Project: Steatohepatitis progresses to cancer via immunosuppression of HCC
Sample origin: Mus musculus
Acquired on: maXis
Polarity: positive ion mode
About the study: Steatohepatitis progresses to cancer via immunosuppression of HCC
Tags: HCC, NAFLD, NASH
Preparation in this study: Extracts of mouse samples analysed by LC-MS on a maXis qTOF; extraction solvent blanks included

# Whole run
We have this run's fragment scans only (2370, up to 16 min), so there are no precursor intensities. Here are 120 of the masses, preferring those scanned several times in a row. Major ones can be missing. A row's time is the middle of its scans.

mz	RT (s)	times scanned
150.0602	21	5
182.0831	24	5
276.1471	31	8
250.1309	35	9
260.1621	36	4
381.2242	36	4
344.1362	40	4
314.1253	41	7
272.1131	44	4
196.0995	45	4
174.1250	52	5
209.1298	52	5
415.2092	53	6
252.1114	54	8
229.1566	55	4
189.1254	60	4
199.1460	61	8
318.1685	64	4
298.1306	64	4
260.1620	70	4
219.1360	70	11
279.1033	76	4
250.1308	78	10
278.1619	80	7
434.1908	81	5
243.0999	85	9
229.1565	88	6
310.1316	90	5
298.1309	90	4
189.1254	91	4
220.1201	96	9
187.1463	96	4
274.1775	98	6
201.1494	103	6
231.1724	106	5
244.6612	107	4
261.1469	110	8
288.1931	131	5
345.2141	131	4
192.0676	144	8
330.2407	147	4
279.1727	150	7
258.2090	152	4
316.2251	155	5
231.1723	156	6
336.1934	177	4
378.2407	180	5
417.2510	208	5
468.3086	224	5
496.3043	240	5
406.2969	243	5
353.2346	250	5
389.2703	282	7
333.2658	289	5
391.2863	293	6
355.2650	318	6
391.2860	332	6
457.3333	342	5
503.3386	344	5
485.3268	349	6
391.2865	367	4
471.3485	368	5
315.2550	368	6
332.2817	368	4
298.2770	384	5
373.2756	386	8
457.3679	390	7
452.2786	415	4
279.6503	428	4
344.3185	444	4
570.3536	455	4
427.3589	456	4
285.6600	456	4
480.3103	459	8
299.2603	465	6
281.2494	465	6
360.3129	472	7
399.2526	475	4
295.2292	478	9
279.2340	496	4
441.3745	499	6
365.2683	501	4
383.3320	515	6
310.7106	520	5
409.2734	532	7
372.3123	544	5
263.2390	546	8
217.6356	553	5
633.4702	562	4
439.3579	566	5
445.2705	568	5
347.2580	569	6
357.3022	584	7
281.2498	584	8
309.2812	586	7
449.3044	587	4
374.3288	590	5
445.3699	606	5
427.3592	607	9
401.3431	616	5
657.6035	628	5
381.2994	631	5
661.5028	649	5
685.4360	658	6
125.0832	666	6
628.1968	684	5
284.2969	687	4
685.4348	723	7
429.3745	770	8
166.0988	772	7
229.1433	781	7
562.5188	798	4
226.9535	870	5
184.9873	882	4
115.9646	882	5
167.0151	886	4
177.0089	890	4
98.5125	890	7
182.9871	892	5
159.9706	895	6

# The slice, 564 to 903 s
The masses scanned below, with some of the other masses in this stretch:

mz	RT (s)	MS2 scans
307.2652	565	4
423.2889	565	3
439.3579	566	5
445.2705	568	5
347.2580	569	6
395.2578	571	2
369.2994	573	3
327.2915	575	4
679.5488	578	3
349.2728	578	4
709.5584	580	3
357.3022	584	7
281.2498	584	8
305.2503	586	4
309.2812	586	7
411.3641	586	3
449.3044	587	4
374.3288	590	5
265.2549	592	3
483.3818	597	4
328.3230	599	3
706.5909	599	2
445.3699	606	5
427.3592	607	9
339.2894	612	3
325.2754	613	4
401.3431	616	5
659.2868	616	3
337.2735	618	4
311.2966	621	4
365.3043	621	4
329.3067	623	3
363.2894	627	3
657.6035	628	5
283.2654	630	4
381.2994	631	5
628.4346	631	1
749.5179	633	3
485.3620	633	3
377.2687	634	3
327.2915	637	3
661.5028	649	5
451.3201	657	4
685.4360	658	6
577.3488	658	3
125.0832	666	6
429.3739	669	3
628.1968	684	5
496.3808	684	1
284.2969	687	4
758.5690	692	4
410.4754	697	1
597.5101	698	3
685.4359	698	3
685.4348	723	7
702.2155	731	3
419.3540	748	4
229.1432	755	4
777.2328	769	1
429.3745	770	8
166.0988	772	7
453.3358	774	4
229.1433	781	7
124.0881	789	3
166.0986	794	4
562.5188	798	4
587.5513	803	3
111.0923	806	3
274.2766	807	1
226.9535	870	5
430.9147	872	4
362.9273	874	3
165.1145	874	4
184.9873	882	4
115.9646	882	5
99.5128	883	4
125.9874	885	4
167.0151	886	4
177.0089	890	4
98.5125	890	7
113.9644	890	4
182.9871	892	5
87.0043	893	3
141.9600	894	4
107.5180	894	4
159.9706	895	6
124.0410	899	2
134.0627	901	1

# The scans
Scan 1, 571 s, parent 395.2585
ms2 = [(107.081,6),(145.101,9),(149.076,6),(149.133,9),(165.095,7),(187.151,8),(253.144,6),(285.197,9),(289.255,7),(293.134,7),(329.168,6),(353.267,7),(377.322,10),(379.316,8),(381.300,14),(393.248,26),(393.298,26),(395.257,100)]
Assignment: Tentative composition C21H40KO4+. Another ion of the same compound would help confirm this.

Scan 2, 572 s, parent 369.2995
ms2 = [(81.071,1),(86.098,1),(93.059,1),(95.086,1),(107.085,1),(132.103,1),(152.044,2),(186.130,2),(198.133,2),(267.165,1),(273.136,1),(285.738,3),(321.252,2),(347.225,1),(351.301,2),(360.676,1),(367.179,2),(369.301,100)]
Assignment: Small ions: 86.098 C5H12N+, 81.071 C6H9+. Formula: undetermined. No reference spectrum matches.

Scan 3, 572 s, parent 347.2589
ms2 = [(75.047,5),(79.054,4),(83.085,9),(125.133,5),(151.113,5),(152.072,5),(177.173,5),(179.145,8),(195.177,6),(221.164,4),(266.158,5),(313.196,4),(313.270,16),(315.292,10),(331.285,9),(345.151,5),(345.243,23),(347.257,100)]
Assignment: Precursor loses H2S to 313.270. Small ions: 125.133 C9H17+, 83.085 C6H11+. Formula: undetermined. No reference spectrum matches.

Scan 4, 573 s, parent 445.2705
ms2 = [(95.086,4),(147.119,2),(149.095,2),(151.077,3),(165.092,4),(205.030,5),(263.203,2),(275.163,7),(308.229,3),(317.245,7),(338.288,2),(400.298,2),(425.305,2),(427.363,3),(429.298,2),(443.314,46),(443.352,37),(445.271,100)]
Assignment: Tentative composition C21H43NaO6P+. Another ion of the same compound would help confirm this.

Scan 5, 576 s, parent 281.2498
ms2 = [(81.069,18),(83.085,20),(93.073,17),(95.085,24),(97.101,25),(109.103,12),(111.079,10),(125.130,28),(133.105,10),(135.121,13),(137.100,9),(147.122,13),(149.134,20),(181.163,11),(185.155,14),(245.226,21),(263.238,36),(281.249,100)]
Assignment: Ion formula C18H33O2+; adduct and structure open.

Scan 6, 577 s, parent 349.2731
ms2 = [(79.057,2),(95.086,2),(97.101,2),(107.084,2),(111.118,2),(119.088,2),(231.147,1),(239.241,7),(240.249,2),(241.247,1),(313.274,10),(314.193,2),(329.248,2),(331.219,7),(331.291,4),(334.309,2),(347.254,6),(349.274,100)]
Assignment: Tentative composition C22H37O3+. This scan alone may not settle the call.

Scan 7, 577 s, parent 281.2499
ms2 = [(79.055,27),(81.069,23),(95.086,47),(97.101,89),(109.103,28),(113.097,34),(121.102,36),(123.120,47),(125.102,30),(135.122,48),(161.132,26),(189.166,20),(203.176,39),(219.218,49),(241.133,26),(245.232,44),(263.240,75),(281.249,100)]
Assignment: Ion formula C18H33O2+; adduct and structure open. Some main peaks are unassigned, so the spectrum may be mixed.

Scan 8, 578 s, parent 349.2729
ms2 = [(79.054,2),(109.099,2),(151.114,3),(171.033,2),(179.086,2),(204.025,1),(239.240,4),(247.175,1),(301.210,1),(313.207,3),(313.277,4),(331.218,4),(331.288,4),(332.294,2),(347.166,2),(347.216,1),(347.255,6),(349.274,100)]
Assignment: Tentative composition C22H37O3+. This scan alone may not settle the call.

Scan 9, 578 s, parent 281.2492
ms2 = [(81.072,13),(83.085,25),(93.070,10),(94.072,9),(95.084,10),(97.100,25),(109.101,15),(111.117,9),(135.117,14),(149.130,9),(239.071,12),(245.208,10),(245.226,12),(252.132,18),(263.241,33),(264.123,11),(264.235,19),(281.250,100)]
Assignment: Ion formula C18H33O2+; adduct and structure open.

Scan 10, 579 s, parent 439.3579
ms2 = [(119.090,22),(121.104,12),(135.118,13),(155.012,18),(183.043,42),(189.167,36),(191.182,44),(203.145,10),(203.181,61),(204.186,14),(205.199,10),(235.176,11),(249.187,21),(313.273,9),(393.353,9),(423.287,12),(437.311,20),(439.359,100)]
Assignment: Ion formula C30H47O2+; adduct and structure open. This scan alone may not settle the call.

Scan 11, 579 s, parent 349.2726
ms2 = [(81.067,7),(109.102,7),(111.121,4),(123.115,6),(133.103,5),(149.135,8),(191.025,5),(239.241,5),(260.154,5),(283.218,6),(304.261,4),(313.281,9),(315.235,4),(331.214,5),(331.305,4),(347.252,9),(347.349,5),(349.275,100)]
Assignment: Ion formula C20H38NaO3+; adduct and structure open. Another ion of the same compound would help confirm this.

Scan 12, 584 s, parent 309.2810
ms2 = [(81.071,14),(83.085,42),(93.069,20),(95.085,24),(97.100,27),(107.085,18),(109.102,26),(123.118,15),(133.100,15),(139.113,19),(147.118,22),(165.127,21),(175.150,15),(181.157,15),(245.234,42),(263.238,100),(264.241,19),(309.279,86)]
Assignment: Likely the lipid FA 18:2 ethyl ester (C20H36O2, [M+H]+). Estimated probability 0.75.
Fragment ions:
  309.279 = precursor
  263.238 = C18H31O+
  165.127 = C11H17O+
  147.118 = C11H15+
  139.113 = C9H15O+
  123.118 = C9H15+
  109.102 = C8H13+
  107.085 = C8H11+
  97.100 = C7H13+
  95.085 = C7H11+
  93.069 = C7H9+
  83.085 = C6H11+
  81.071 = C6H9+

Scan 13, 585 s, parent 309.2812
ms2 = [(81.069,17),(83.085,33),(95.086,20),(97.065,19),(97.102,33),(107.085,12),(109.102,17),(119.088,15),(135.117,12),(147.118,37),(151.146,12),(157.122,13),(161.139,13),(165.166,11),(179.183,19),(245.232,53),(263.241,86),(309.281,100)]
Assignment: Ion formula C20H37O2+; adduct and structure open. Estimated probability 0.97.
Fragment ions:
  309.281 = precursor
  165.166 = C12H21+
  157.122 = C9H17O2+
  147.118 = C11H15+
  135.117 = C10H15+
  109.102 = C8H13+
  107.085 = C8H11+
  97.102 = C7H13+
  97.065 = C6H9O+
  95.086 = C7H11+
  83.085 = C6H11+
  81.069 = C6H9+

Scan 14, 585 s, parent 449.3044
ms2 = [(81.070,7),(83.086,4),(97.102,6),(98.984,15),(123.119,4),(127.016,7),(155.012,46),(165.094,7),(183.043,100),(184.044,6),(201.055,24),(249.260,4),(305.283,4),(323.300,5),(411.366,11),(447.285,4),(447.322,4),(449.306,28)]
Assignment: Tentative composition C23H46O6P+. Estimated probability 0.58.
Fragment ions:
  449.306 = precursor
  127.016 = C2H8O4P+
  123.119 = C9H15+
  98.984 = H4O4P+
  97.102 = C7H13+
  81.070 = C6H9+
Candidates for C23H45O6P [M+H]+, with the chance of each:
  CCCCCC=CCC=CCCCCCCCCOCC(O)COP(=O)(O)OCC (in silico) 10%
  CCCCCCCCC=CCCCCCCCC1OCC(COP(=O)(OC)OC)O1 5%
  something else 85%

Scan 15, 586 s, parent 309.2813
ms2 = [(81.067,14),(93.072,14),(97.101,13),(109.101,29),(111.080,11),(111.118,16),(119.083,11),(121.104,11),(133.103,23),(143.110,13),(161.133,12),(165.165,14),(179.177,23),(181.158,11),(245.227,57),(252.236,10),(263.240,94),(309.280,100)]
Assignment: Likely formula C20H36O2 ([M+H]+, ion C20H37O2+). Estimated probability 0.83. Class: Fatty Acyls.
Fragment ions:
  309.280 = precursor
  263.240 = C18H31O+
  245.227 = C18H29+
  181.158 = C12H21O+
  165.165 = C12H21+
  161.133 = C12H17+
  133.103 = C10H13+
  111.118 = C8H15+
  111.080 = C7H11O+
  109.101 = C8H13+
  97.101 = C7H13+
  93.072 = C7H9+

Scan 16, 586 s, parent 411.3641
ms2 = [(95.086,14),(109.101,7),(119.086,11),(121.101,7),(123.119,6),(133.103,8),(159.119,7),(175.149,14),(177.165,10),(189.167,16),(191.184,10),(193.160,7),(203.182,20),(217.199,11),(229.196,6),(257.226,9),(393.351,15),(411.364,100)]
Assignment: Likely formula C29H46O ([M+H]+, ion C29H47O+). Estimated probability 0.83.
Fragment ions:
  411.364 = precursor
  393.351 = C29H45+
  257.226 = C19H29+
  229.196 = C17H25+
  203.182 = C15H23+
  193.160 = C13H21O+
  177.165 = C13H21+
  175.149 = C13H19+
  159.119 = C12H15+
  133.103 = C10H13+
  123.119 = C9H15+
  121.101 = C9H13+
  119.086 = C9H11+
  109.101 = C8H13+
  95.086 = C7H11+
Candidates for C29H46O [M+H]+, with the chance of each:
  CC1(C)CCC2CCC3(C)C(=CCC4C5(C)CCC(=O)C(C)(C)C5CCC43C)C2C1 29%
  CC1CCC2(C)CCC3(C)C(=CCC4C5(C)CCC(=O)C(C)C5CCC43C)C2C1C 3%
  something else 68%

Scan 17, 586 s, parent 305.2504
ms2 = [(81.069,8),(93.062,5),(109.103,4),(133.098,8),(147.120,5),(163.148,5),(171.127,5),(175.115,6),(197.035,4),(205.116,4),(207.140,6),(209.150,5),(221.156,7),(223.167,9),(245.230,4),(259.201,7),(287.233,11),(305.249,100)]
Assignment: Ion formula C20H33O2+; adduct and structure open. This scan alone may not settle the call.

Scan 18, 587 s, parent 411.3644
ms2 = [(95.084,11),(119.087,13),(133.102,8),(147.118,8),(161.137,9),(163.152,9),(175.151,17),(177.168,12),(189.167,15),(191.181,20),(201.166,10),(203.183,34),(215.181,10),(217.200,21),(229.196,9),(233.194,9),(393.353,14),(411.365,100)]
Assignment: Tentative composition C29H47O+.

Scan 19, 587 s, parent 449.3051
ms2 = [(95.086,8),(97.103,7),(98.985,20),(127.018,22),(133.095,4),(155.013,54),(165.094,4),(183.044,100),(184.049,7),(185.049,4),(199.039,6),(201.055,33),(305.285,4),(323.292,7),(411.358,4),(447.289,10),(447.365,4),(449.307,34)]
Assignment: Tentative composition C23H46O6P+.

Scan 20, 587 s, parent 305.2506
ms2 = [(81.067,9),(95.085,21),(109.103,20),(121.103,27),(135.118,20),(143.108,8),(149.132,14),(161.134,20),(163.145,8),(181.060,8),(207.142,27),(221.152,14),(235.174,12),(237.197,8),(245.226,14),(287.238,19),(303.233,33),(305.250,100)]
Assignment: Tentative composition C20H33O2+.

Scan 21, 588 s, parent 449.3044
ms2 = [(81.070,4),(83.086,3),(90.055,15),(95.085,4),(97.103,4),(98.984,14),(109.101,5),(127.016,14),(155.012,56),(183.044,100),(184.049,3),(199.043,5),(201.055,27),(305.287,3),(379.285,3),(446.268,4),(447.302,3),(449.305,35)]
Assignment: Tentative composition C23H46O6P+.

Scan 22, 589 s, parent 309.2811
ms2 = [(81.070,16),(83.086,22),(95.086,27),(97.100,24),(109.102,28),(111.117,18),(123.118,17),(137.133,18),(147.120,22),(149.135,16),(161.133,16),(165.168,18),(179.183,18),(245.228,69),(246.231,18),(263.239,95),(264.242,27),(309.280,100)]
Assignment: Likely formula C20H36O2 ([M+H]+, ion C20H37O2+). Estimated probability 0.85.
Fragment ions:
  309.280 = precursor
  263.239 = C18H31O+
  245.228 = C18H29+
  161.133 = C12H17+
  149.135 = C11H17+
  137.133 = C10H17+
  123.118 = C9H15+
  111.117 = C8H15+
  109.102 = C8H13+
  97.100 = C7H13+
  95.086 = C7H11+
  83.086 = C6H11+
  81.070 = C6H9+

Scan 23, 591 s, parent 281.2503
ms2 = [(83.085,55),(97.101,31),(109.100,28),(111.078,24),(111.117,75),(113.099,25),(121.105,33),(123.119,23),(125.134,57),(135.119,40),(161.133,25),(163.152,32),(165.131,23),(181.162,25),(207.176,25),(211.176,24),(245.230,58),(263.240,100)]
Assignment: Tentative composition C18H33O2+. Some main peaks are unassigned, so the spectrum may be mixed.

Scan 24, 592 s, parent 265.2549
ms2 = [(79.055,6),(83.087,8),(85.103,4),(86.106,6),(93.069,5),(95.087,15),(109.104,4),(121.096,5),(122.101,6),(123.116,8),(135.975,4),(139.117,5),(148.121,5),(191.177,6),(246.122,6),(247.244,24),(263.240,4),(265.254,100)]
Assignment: Tentative composition C18H33O+. Possibly formed in the source. Estimated probability 0.79.
Fragment ions:
  265.254 = precursor
  247.244 = C18H31+
  123.116 = C9H15+
  95.087 = C7H11+
  93.069 = C7H9+
  85.103 = C6H13+
  83.087 = C6H11+
  79.055 = C6H7+

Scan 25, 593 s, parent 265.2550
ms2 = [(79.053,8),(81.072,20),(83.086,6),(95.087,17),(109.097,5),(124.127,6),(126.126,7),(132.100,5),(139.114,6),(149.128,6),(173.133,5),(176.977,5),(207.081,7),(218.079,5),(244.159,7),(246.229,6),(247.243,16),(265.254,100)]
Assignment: Tentative composition C18H33O+. Possibly formed in the source.

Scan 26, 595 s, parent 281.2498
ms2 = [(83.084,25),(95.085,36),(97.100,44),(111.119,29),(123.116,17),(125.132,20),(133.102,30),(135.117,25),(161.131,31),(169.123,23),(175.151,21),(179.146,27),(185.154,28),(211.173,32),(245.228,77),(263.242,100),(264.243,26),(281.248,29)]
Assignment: Ion formula C18H33O2+; adduct and structure open.

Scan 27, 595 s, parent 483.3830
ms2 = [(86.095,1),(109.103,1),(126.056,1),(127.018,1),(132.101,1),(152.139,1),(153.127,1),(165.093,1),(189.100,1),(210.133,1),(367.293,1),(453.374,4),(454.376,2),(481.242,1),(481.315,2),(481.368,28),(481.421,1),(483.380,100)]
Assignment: Tentative composition C30H52NaO3+. This scan alone may not settle the call.

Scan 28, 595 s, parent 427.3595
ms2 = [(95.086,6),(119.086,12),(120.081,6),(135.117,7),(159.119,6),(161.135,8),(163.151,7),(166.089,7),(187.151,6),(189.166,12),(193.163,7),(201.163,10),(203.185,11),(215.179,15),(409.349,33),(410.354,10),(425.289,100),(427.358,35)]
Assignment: Ion formula C29H47O2+; adduct and structure open.

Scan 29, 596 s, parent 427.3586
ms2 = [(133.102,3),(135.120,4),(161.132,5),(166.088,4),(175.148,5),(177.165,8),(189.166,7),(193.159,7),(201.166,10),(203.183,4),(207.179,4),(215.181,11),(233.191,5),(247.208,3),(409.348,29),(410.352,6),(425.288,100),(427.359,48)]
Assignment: Ion formula C29H47O2+; adduct and structure open.

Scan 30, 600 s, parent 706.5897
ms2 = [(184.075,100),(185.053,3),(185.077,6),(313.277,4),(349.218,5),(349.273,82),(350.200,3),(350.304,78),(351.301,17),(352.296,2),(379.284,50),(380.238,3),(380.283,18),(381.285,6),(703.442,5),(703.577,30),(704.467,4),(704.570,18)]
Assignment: Ranked ion formulas (unconfirmed): C38H81N3O6P+, score 0.09. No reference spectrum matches.

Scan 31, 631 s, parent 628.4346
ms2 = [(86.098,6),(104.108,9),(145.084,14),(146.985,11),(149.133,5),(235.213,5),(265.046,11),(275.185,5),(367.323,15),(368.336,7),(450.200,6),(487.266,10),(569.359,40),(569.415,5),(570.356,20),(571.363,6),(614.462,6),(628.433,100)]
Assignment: Tentatively the lipid LPC 24:1 (C32H64NO7P, [M+Na]+). Estimated probability 0.58.
Fragment ions:
  628.433 = precursor
  570.356 = C28H54NNaO7P+
  569.359 = C29H55NaO7P+
  149.133 = C11H17+
  146.985 = C4H4O4P+
  104.108 = C5H14NO+
  86.098 = C5H12N+

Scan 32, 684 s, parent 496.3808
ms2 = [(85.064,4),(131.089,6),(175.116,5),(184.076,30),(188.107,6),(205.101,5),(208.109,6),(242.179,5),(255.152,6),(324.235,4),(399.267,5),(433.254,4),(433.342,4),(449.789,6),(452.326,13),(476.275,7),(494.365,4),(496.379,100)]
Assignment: Formula: undetermined. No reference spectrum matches.

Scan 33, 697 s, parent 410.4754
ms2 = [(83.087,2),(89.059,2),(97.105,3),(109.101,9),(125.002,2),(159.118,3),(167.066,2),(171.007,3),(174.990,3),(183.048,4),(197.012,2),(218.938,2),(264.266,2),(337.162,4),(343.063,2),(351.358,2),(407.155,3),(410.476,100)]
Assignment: Small ions: 159.118 C12H15+, 89.059 C4H9O2+, 83.087 C6H11+. Formula: undetermined. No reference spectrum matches.

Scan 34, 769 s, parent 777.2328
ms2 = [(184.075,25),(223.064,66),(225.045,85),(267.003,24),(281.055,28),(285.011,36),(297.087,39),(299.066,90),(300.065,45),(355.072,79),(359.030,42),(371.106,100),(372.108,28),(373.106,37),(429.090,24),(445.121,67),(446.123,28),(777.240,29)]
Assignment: Likely siloxane background ion. Estimated probability 0.95.

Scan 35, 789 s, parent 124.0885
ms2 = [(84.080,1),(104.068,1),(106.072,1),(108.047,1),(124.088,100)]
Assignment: Tentative composition C6H10N3+. This scan alone may not settle the call.

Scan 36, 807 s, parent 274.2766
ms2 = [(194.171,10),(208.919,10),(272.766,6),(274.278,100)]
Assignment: Tentative composition C16H36NO2+.

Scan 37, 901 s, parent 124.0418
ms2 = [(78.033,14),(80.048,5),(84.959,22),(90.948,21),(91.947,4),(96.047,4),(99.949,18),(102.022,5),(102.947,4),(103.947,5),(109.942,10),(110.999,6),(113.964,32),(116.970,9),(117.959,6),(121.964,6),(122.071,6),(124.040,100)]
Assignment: Likely inorganic or metal-containing ion. Estimated probability 0.80.

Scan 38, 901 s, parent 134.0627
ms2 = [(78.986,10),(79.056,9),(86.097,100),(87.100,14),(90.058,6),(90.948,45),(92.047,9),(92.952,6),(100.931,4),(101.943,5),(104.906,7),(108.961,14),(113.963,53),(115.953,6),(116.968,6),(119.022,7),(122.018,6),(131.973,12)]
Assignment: Small ions: 86.097 C5H12N+, 79.056 C6H7+. Formula: undetermined. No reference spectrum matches.

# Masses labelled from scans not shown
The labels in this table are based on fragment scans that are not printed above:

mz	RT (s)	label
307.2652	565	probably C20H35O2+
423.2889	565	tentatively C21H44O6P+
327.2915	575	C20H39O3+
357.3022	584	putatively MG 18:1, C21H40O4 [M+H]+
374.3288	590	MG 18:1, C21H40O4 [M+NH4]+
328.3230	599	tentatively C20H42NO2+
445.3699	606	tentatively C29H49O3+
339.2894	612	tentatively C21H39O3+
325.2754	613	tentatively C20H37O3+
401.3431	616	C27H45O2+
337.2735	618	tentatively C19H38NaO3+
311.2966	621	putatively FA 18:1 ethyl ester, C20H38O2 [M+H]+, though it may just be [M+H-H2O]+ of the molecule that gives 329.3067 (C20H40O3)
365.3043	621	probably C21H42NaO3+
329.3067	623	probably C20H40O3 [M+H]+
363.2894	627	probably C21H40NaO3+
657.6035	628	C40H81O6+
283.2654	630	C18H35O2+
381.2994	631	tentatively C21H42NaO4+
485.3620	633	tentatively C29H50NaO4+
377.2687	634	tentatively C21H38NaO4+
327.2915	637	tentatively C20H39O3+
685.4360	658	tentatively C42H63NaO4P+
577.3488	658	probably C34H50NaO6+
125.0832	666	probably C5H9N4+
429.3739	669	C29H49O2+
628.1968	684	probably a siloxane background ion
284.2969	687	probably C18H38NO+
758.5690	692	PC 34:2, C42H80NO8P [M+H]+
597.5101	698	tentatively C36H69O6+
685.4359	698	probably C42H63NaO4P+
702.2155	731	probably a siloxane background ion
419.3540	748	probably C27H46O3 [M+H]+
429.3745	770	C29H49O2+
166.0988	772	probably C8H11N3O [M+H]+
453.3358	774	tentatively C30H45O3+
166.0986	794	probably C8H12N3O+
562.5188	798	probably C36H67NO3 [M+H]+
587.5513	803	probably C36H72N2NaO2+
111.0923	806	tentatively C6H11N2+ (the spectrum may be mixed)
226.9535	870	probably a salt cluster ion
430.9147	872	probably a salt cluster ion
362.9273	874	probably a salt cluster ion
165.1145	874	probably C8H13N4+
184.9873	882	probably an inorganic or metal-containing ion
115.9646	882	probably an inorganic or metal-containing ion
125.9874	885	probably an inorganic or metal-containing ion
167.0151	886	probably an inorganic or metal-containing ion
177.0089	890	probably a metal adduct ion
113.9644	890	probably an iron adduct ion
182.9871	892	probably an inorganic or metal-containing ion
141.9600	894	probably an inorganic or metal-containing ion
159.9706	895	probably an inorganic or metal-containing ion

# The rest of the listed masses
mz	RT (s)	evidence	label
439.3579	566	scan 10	probably C30H47O2+
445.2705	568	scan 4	tentatively C21H43NaO6P+
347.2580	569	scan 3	unassigned
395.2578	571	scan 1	tentatively C21H40KO4+
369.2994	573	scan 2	unassigned
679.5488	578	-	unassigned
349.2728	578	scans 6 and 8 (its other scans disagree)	tentatively C22H37O3+
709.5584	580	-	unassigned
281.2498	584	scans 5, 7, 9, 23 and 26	probably C18H33O2+
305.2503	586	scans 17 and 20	probably C20H33O2+
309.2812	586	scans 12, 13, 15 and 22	likely FA 18:2 ethyl ester, C20H36O2 [M+H]+
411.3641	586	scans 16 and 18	probably C29H46O [M+H]+
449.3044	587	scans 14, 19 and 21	tentatively C23H46O6P+
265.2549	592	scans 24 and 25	tentatively C18H33O+
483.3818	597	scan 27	tentatively C30H52NaO3+
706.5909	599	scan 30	unassigned
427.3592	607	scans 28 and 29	probably C29H47O2+
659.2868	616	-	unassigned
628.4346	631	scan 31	tentatively LPC 24:1, C32H64NO7P [M+Na]+
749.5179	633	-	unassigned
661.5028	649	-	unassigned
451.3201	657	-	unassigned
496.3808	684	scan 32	unassigned
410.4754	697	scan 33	unassigned
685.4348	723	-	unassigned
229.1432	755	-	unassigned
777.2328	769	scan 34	probably a siloxane background ion
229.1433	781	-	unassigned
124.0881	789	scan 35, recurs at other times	tentatively C6H10N3+ (perhaps background, or a peak's tail)
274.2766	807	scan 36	tentatively C16H36NO2+
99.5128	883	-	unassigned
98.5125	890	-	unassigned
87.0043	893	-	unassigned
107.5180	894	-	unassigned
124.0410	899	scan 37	probably an inorganic or metal-containing ion
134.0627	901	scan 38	unassigned